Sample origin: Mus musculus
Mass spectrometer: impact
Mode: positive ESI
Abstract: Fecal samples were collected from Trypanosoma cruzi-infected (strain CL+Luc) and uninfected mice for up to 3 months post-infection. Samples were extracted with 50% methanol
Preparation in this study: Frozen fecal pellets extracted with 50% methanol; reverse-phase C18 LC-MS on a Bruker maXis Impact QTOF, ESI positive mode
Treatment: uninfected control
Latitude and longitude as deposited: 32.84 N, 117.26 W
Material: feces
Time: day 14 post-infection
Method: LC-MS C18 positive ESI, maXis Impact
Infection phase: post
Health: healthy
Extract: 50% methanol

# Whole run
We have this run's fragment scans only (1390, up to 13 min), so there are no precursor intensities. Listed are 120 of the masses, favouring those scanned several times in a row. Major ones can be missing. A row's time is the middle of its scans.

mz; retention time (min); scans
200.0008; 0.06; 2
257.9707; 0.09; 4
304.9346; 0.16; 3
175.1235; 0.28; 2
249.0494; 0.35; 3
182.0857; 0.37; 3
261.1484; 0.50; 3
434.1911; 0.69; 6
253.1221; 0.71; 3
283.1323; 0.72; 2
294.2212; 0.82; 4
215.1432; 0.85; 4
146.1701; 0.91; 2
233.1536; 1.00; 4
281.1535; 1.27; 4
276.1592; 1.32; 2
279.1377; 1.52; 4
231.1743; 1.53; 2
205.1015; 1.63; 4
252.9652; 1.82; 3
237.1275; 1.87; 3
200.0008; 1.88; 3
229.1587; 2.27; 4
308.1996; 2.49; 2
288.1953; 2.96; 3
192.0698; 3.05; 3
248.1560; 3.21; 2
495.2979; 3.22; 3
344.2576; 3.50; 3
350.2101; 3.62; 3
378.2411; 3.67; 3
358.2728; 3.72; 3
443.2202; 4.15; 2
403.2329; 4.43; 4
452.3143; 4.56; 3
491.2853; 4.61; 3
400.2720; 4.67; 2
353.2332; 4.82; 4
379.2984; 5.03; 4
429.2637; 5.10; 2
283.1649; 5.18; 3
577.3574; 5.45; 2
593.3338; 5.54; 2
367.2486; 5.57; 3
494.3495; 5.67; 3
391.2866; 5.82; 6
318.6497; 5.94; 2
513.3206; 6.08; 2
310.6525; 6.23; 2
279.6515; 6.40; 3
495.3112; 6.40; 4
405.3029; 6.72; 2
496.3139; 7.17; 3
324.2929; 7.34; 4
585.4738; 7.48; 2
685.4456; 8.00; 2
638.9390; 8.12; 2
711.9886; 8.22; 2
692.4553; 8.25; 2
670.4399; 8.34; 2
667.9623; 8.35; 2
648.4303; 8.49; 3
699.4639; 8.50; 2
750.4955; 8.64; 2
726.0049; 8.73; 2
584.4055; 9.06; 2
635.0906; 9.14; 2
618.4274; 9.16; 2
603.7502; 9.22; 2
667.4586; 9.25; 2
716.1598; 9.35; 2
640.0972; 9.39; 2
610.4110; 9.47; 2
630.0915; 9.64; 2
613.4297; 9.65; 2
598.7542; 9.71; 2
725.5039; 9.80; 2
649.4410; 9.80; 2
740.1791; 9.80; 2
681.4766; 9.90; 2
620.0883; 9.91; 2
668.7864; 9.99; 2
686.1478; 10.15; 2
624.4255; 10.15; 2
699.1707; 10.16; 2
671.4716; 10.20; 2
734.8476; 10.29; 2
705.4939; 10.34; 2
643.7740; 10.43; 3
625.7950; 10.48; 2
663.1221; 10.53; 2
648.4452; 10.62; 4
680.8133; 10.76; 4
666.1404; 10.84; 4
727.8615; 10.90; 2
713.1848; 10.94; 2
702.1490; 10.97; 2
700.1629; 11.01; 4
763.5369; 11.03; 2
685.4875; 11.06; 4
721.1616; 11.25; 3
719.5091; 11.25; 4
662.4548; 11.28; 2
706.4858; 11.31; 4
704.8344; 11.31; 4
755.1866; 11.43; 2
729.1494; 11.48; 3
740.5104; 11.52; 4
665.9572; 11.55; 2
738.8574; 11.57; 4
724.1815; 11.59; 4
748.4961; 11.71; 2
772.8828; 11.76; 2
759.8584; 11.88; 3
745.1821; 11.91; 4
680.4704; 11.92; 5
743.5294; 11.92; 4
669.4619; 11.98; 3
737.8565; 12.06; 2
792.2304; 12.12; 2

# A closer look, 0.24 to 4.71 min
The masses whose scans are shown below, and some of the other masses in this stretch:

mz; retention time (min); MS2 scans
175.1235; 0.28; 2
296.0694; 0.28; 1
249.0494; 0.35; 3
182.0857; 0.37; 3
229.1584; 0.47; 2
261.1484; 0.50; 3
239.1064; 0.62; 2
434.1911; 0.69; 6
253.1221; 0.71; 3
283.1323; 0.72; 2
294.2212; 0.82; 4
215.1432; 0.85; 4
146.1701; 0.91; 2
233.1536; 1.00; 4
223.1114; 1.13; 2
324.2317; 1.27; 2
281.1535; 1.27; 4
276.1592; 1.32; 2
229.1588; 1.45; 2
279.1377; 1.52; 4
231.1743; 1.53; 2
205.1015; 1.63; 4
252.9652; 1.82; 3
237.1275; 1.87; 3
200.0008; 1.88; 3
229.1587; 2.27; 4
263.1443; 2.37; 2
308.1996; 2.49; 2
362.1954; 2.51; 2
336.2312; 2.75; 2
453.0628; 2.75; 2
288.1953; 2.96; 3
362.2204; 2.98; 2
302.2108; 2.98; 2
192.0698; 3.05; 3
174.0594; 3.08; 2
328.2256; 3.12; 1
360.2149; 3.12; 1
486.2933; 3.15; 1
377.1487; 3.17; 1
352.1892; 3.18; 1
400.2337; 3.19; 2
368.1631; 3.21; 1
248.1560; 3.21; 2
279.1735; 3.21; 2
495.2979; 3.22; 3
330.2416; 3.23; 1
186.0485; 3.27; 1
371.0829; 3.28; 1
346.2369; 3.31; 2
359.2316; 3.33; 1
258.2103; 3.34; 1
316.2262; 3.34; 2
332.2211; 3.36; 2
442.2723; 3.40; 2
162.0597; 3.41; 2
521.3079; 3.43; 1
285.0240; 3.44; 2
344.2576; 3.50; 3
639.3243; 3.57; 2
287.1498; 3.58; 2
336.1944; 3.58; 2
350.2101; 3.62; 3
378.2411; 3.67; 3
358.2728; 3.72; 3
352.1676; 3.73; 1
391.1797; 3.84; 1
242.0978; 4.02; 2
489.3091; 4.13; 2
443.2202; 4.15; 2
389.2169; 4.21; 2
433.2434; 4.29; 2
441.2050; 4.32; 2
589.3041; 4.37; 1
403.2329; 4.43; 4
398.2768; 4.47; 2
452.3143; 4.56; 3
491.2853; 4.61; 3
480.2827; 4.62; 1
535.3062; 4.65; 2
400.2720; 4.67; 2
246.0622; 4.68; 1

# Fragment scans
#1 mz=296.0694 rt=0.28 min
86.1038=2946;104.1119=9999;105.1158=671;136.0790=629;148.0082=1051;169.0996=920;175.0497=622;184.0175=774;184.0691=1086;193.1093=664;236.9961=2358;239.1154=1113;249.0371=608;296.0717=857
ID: Ion formula probably C8H20KNO6P+. This scan alone may not settle the call. Some main peaks are unassigned, so the spectrum may be mixed.

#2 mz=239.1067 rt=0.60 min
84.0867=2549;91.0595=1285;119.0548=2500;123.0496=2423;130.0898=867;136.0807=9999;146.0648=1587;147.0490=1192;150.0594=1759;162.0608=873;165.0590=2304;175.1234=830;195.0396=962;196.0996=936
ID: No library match. Tentative formulas, best first: C8H19N2O4S+, score 0.15.

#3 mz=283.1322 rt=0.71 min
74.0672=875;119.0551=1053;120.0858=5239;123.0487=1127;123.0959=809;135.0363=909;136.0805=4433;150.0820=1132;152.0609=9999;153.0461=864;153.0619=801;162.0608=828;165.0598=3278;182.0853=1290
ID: Ion formula probably C13H19N2O5+.

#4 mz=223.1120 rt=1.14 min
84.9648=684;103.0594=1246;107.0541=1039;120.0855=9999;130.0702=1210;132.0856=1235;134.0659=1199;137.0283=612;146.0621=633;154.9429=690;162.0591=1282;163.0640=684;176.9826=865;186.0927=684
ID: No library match. Tentative formulas, best first: C8H19N2O3S+, score 0.18.

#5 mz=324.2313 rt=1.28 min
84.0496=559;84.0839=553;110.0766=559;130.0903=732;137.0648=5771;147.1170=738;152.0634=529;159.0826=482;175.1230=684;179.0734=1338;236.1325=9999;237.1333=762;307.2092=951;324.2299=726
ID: Likely formula C17H29N3O3 ([M+H]+, ion C17H30N3O3+). Some main peaks are unassigned, so the spectrum may be mixed.

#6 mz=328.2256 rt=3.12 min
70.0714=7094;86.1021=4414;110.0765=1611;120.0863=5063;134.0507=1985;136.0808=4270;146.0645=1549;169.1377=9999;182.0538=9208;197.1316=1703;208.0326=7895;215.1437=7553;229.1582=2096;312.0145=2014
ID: Composition C16H30N3O4+; not identified further. This scan alone may not settle the call. Some main peaks are unassigned, so the spectrum may be mixed.

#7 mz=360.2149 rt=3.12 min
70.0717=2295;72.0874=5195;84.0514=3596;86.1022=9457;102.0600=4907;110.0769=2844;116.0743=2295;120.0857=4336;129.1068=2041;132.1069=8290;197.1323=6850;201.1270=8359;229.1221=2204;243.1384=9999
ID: Likely formula C16H29N3O6 ([M+H]+, ion C16H30N3O6+). Some main peaks are unassigned, so the spectrum may be mixed.

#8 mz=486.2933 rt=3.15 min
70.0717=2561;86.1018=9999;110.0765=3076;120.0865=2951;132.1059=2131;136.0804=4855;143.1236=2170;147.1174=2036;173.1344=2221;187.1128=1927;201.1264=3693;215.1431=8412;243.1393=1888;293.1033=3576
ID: Composition C22H40N5O7+; not identified further. This scan alone may not settle the call.

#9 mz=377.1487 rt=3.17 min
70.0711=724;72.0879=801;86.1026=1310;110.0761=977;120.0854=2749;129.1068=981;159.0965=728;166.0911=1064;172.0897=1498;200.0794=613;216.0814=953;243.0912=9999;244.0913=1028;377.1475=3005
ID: [M+H]+ of C17H20N4O6; best candidate, uncertain: Riboflavin, Cc1cc2nc3c(=O)[nH]c(=O)nc-3n(CC(O)C(O)C(O)CO)c2cc1C. Likely class: Pteridines and derivatives. This scan alone may not settle the call.
Peak formulas, by exact mass: 216.0814: C16H10N+; 377.1475: C17H21N4O6+ (precursor)
Possible structures for C17H20N4O6 [M+H]+ (probability): Riboflavin, Cc1cc2nc3c(=O)[nH]c(=O)nc-3n(CC(O)C(O)C(O)CO)c2cc1C (0.51); Cc1ccc2c(nc3c(=O)[nH]c(=O)nc-3n2CC(O)C(O)C(O)CO)c1C (0.08); other (0.41)

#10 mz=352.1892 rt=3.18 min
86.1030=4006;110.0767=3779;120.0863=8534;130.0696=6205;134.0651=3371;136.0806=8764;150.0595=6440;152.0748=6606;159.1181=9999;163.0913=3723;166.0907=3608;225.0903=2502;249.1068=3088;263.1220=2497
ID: Composition C17H26N3O5+; not identified further. This scan alone may not settle the call. Some main peaks are unassigned, so the spectrum may be mixed.

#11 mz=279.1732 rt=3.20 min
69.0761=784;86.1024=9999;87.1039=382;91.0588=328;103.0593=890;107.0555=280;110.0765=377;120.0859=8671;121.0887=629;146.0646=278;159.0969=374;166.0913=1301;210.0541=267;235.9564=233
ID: Ion formula probably C15H23N2O3+. This scan alone may not settle the call. Some main peaks are unassigned, so the spectrum may be mixed.

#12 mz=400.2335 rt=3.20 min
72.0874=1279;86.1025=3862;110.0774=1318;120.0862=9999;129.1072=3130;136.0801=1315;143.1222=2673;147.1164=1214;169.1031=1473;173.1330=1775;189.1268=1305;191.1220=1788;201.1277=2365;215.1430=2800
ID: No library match. No confident formula. By mass alone: 169.1031 C13H13+.

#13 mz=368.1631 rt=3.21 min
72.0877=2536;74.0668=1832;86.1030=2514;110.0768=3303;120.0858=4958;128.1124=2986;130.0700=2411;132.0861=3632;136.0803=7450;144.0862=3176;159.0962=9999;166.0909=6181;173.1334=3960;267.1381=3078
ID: Ion formula probably C20H22N3O4+. Some main peaks are unassigned, so the spectrum may be mixed.

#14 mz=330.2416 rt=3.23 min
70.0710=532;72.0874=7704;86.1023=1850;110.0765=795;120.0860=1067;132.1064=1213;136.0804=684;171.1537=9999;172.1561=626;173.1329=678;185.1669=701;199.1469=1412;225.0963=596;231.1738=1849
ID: Ion formula probably C16H32N3O4+. Some main peaks are unassigned, so the spectrum may be mixed.

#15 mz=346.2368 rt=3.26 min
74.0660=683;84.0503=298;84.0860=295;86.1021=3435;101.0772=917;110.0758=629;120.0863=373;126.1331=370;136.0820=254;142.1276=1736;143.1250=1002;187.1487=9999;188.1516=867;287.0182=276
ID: Likely formula C16H31N3O5 ([M+H]+, ion C16H32N3O5+). This scan alone may not settle the call.
Peak formulas, by exact mass: 187.1487: C14H19+

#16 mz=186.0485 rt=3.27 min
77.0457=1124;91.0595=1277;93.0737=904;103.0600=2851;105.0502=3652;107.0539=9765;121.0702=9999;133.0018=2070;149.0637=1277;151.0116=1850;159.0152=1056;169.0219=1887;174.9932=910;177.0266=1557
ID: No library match. No confident formula. Mass differences fit NH3 to 169.0219, H2O + NH3 to 151.0116.

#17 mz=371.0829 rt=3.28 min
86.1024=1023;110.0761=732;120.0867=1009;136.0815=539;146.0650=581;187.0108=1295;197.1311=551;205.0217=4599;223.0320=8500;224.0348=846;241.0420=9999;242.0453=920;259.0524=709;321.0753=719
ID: Likely metal adduct ion. This scan alone may not settle the call.

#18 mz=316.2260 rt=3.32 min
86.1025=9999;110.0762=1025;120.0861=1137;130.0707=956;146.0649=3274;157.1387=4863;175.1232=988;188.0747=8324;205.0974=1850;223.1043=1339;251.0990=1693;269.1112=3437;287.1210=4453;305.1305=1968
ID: Ion formula probably C15H30N3O4+. This scan alone may not settle the call. Some main peaks are unassigned, so the spectrum may be mixed.

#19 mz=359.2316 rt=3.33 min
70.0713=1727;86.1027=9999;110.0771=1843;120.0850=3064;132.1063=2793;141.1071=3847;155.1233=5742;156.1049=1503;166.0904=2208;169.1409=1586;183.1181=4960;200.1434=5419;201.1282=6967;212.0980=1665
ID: Ion formula probably C16H31N4O5+. This scan alone may not settle the call. Some main peaks are unassigned, so the spectrum may be mixed.

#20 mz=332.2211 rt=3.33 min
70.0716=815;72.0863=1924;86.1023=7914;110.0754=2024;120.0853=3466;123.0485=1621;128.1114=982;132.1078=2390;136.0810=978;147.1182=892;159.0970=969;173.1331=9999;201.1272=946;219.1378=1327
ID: Ion formula probably C15H30N3O5+. Some main peaks are unassigned, so the spectrum may be mixed.

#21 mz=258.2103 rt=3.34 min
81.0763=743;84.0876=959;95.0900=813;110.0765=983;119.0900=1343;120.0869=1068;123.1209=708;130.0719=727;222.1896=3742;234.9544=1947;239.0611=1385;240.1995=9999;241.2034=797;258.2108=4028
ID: Ion formula probably C14H28NO3+. This scan alone may not settle the call.
Peak formulas, by exact mass: 240.1995: C14H26NO2+ (loss of H2O); 258.2108: C14H28NO3+ (precursor)
Possible structures for C14H27NO3 [M+H]+ (probability): CC1NC(CCCCCCCC(=O)O)CCC1O (0.13); other (0.87)

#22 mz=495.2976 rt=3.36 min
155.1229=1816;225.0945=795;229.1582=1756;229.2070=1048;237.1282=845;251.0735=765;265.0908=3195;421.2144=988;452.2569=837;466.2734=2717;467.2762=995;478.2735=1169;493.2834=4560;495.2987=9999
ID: Likely formula C28H38N4O4 ([M+H]+, ion C28H39N4O4+). This scan alone may not settle the call.
Peak formulas, by exact mass: 225.0945: C15H13O2+; 237.1282: C17H17O+; 251.0735: C16H11O3+; 421.2144: C25H29N2O4+ (loss of C3H10N2); 452.2569: C26H34N3O4+ (loss of C2H5N); 466.2734: C27H36N3O4+ (loss of CH3N); 478.2735: C28H36N3O4+ (loss of NH3); 495.2987: C28H39N4O4+ (precursor)
Possible structures for C28H38N4O4 [M+H]+ (probability): O=C1CC2NCCCNCCCCN(CCCN1)C(=O)CCc1ccc(O)c(c1)Oc1ccc2cc1 (in silico) (0.11); O=C1CC2NCCCNCCCCN(CCCN1)C(=O)C(Cc1ccc(O)cc1)c1cc2ccc1O (in silico) (0.03); other (0.86)

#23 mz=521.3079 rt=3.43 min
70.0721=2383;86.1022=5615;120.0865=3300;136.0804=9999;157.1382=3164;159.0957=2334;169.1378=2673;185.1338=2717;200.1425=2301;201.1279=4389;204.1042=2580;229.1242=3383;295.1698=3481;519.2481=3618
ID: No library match. No confident formula.

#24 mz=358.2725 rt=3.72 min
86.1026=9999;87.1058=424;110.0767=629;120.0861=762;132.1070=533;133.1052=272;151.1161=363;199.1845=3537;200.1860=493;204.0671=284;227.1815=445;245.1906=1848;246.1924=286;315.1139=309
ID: Ion formula probably C18H36N3O4+. Some main peaks are unassigned, so the spectrum may be mixed.

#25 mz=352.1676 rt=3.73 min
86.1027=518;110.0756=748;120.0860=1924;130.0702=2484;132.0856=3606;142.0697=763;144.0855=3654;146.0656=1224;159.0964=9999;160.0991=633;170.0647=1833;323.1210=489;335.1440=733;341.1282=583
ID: Composition C20H22N3O3+; not identified further. This scan alone may not settle the call. Some main peaks are unassigned, so the spectrum may be mixed.

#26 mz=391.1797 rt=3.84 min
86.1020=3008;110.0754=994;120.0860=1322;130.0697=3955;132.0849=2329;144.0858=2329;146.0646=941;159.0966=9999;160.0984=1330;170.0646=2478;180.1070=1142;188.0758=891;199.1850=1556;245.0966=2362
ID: [M+H]+ of C22H22N4O3; probably H-trp-trp-oh, NC(Cc1c[nH]c2ccccc12)C(=O)NC(Cc1c[nH]c2ccccc12)C(=O)O or a near isomer. Some main peaks are unassigned, so the spectrum may be mixed.

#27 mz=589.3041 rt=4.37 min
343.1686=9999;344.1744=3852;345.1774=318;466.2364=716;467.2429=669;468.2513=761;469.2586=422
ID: [M+H]+ of C33H40N4O6; best candidate, uncertain: C=CC1=C(C)C(CC2=NC(=Cc3[nH]c(CC4NC(=O)C(C)=C4CC)c(C)c3CCC(=O)O)C(CCC(=O)O)=C2C)NC1=O. Likely class: Tetrapyrroles and derivatives.
Peak formulas, by exact mass: 468.2513: C26H34N3O5+ (loss of C7H7NO)
Possible structures for C33H40N4O6 [M+H]+ (probability): C=CC1=C(C)C(CC2=NC(=Cc3[nH]c(CC4NC(=O)C(C)=C4CC)c(C)c3CCC(=O)O)C(CCC(=O)O)=C2C)NC1=O (0.55); other (0.45)

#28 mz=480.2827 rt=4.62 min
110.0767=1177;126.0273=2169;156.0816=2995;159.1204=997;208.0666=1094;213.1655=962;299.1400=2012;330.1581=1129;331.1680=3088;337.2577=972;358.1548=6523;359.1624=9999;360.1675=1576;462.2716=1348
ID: Ion formula probably C26H42NO5S+. Some main peaks are unassigned, so the spectrum may be mixed.

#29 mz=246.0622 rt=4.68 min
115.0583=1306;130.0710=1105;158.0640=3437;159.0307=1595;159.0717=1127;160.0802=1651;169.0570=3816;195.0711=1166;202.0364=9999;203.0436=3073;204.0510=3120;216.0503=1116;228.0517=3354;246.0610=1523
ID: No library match. Tentative formulas, best first: C10H16NO2S2+, score 0.15. Mass differences fit H2O to 228.0517, CH2O to 216.0503, C2H2O to 204.0510.

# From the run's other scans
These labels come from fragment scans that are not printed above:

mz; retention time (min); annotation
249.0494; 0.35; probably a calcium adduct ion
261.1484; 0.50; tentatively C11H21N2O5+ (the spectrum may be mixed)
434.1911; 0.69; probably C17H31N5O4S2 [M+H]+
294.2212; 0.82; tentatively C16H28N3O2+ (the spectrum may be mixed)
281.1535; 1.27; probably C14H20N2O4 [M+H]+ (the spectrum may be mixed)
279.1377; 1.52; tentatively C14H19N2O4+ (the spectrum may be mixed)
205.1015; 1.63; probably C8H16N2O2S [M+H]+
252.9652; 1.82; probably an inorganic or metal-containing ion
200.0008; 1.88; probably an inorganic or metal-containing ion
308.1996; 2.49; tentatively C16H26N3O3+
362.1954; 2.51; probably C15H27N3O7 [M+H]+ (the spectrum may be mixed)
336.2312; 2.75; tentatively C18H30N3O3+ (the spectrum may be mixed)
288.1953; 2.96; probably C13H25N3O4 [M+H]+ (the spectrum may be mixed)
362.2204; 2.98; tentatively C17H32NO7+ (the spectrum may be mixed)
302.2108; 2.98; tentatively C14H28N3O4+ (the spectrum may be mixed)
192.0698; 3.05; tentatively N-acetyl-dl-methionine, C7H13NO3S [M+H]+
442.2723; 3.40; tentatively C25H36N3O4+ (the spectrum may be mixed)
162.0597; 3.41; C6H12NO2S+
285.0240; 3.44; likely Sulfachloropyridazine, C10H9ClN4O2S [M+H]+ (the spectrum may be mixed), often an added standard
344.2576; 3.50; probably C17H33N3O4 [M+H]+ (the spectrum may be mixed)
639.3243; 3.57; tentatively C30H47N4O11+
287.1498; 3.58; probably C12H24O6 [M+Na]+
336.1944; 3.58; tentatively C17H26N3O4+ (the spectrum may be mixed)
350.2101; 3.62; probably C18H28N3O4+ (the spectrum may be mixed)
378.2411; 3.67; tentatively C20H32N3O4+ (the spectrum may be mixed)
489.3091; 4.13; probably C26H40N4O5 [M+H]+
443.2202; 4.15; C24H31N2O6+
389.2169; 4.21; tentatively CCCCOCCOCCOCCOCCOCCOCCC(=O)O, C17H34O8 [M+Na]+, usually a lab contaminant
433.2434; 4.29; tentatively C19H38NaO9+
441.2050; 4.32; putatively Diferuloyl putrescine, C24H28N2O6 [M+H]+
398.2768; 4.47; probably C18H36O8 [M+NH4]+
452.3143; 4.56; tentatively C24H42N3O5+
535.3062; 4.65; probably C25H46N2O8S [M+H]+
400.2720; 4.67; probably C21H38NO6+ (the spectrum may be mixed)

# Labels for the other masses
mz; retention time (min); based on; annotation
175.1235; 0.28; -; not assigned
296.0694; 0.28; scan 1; tentatively C8H20KNO6P+ (the spectrum may be mixed)
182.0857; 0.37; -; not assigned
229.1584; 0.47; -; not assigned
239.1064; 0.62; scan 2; not assigned
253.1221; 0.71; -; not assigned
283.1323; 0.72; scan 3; tentatively C13H19N2O5+
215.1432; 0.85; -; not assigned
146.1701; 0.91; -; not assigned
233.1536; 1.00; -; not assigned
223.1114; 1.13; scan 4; not assigned
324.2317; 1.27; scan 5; probably C17H29N3O3 [M+H]+ (the spectrum may be mixed)
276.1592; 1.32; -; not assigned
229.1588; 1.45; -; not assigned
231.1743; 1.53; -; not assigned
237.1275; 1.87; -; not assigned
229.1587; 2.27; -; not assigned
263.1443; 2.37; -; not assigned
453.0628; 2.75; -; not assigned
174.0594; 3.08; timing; probably [M+H-H2O]+ of the molecule that gives 192.0698 (tentatively N-acetyl-dl-methionine)
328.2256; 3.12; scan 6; probably C16H30N3O4+ (the spectrum may be mixed)
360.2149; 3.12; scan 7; probably C16H29N3O6 [M+H]+ (the spectrum may be mixed)
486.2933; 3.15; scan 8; probably C22H40N5O7+
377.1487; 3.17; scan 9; tentatively Riboflavin, C17H20N4O6 [M+H]+
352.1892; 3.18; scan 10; probably C17H26N3O5+ (the spectrum may be mixed)
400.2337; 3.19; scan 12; not assigned
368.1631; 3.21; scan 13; tentatively C20H22N3O4+ (the spectrum may be mixed)
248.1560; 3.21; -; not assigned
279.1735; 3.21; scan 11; tentatively C15H23N2O3+ (the spectrum may be mixed)
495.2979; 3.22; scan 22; probably C28H38N4O4 [M+H]+
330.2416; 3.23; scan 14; tentatively C16H32N3O4+ (the spectrum may be mixed)
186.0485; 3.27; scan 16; not assigned
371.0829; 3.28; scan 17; probably a metal adduct ion
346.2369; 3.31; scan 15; probably C16H31N3O5 [M+H]+
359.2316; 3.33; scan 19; tentatively C16H31N4O5+ (the spectrum may be mixed)
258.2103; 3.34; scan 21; tentatively C14H28NO3+
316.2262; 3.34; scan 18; tentatively C15H30N3O4+ (the spectrum may be mixed)
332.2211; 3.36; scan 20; tentatively C15H30N3O5+ (the spectrum may be mixed)
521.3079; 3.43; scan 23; not assigned
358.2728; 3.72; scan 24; tentatively C18H36N3O4+ (the spectrum may be mixed)
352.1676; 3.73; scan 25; probably C20H22N3O3+ (the spectrum may be mixed)
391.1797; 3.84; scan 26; likely H-trp-trp-oh or an isomer, C22H22N4O3 [M+H]+ (the spectrum may be mixed)
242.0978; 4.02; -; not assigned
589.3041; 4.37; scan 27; tentatively C=CC1=C(C)C(CC2=NC(=Cc3[nH]c(CC4NC(=O)C(C)=C4CC)c(C)c3CCC(=O)O)C(CCC(=O)O)=C2C)NC1=O, C33H40N4O6 [M+H]+
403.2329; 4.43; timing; probably [M+Na]+ of the molecule that gives 398.2768 (C18H36O8)
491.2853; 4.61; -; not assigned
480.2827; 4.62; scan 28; tentatively C26H42NO5S+ (the spectrum may be mixed)
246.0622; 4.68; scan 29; not assigned

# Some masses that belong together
- At 3.05 min, 2 masses probably come from one molecule, tentatively N-acetyl-dl-methionine (C7H13NO3S): 192.0698 [M+H]+ and 174.0594 [M+H-H2O]+.
- At 4.47 min, 2 masses probably come from one molecule, C18H36O8: 398.2768 [M+NH4]+ and 403.2329 [M+Na]+.